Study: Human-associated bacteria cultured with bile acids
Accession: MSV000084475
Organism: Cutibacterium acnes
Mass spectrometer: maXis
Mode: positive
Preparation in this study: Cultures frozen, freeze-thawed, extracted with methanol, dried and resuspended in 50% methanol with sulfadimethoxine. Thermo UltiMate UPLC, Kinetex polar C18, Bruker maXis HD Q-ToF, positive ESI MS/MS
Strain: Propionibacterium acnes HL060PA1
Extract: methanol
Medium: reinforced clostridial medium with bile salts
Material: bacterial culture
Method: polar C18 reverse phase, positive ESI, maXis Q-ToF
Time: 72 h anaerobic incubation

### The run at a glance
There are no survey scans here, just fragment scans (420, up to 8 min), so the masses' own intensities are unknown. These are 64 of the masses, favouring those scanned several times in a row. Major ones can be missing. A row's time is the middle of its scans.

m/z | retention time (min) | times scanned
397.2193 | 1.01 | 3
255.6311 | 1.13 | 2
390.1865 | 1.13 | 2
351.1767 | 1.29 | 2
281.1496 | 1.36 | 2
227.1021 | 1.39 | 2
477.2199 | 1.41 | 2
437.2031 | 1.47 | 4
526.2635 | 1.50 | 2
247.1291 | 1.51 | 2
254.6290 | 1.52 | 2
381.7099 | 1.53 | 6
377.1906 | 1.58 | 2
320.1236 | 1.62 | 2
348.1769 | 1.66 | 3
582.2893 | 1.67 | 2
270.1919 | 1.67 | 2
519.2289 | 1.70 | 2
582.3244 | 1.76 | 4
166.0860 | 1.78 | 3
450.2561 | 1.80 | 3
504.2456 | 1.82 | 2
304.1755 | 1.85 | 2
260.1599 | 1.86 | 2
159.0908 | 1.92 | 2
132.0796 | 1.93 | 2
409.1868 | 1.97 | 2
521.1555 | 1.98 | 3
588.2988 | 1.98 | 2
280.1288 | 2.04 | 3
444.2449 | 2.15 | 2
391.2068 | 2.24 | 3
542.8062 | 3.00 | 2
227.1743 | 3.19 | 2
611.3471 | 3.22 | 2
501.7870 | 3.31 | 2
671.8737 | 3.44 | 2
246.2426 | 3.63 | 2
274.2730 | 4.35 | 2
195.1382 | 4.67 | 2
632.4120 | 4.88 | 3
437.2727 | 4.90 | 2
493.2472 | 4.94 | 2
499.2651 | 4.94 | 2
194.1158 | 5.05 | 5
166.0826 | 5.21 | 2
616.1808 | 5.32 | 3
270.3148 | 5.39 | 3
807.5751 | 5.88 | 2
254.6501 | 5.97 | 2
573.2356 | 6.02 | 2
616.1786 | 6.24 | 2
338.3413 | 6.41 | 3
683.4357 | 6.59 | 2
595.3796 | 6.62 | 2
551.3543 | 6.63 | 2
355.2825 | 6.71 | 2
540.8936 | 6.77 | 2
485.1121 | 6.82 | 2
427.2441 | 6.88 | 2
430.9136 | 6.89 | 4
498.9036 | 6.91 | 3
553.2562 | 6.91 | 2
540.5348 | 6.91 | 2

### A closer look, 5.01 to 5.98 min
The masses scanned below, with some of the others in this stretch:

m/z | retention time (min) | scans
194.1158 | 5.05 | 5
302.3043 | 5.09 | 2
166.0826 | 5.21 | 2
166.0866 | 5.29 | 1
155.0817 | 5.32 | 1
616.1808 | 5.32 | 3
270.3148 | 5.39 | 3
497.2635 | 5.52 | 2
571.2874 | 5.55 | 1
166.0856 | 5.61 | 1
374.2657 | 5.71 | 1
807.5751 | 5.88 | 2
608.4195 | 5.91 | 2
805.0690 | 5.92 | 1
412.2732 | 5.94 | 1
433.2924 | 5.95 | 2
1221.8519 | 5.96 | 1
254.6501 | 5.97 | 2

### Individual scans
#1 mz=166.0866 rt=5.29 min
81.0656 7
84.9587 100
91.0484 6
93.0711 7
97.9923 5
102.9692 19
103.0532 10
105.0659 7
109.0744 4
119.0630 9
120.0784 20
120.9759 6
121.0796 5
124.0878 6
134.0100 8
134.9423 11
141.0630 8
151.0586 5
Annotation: Best ion formula, uncertain: C9H12NO2+. A better scan would help confirm this. Some main peaks are unassigned, so the spectrum may be mixed.

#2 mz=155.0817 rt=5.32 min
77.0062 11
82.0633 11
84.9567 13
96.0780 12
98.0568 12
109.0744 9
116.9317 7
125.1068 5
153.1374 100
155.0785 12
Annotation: Best ion formula, uncertain: C7H11N2O2+. A better scan would help confirm this. Some main peaks are unassigned, so the spectrum may be mixed.

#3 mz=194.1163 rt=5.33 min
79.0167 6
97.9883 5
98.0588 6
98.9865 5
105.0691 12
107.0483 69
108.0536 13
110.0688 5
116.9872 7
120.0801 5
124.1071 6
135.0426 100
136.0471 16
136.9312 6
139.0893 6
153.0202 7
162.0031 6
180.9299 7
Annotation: The ion is C11H16NO2+. A better scan would help confirm this.

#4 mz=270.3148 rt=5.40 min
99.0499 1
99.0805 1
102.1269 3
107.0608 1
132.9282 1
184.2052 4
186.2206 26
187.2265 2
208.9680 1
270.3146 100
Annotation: The ion is C18H40N+. A better scan would help confirm this. Estimated probability 0.95.
Peaks:
  102.1269 = C6H16N+
  184.2052 = C12H26N+ (loss of C6H14)
  186.2206 = C12H28N+ (loss of C6H12)
  270.3146 = precursor

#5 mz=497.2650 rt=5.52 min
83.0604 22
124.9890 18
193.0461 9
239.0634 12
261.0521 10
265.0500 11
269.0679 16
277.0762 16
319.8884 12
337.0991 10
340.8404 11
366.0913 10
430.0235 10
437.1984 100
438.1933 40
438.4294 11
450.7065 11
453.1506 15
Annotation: Losses from the precursor: C3H9N to 438.1933. Small ions: 83.0604 C4H7N2+.

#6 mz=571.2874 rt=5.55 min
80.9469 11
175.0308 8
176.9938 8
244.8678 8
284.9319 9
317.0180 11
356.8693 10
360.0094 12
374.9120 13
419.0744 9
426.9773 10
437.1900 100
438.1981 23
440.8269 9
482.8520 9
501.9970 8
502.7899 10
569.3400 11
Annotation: Best ion formula, uncertain: C32H43O9+. A better scan would help confirm this. Some main peaks are unassigned, so the spectrum may be mixed.

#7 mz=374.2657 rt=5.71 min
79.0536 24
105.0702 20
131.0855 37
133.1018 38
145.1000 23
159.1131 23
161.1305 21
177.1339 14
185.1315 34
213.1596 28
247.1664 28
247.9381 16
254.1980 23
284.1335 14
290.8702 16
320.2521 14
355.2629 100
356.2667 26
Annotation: Small ions: 133.1018 C10H13+, 131.0855 C10H11+, 105.0702 C8H9+, 79.0536 C6H7+.

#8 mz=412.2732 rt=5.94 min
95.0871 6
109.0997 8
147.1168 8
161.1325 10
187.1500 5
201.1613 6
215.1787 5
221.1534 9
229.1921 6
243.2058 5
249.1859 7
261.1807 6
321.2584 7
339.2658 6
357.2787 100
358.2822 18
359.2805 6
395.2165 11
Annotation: Small ions: 161.1325 C12H17+, 147.1168 C11H15+.

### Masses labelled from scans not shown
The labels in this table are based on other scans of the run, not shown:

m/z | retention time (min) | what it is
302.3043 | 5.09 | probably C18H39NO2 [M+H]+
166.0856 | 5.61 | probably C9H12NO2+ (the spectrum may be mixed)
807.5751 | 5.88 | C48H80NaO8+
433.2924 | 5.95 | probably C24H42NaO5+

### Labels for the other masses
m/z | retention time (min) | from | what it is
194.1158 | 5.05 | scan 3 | probably C11H16NO2+
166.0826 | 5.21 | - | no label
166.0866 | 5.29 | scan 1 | tentatively C9H12NO2+ (the spectrum may be mixed)
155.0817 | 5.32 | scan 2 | tentatively C7H11N2O2+ (the spectrum may be mixed)
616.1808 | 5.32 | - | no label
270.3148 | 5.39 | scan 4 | probably C18H40N+
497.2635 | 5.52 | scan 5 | no label
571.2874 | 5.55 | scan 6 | tentatively C32H43O9+ (the spectrum may be mixed)
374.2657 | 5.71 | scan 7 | no label
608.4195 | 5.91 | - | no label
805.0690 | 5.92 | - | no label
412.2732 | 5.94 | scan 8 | no label
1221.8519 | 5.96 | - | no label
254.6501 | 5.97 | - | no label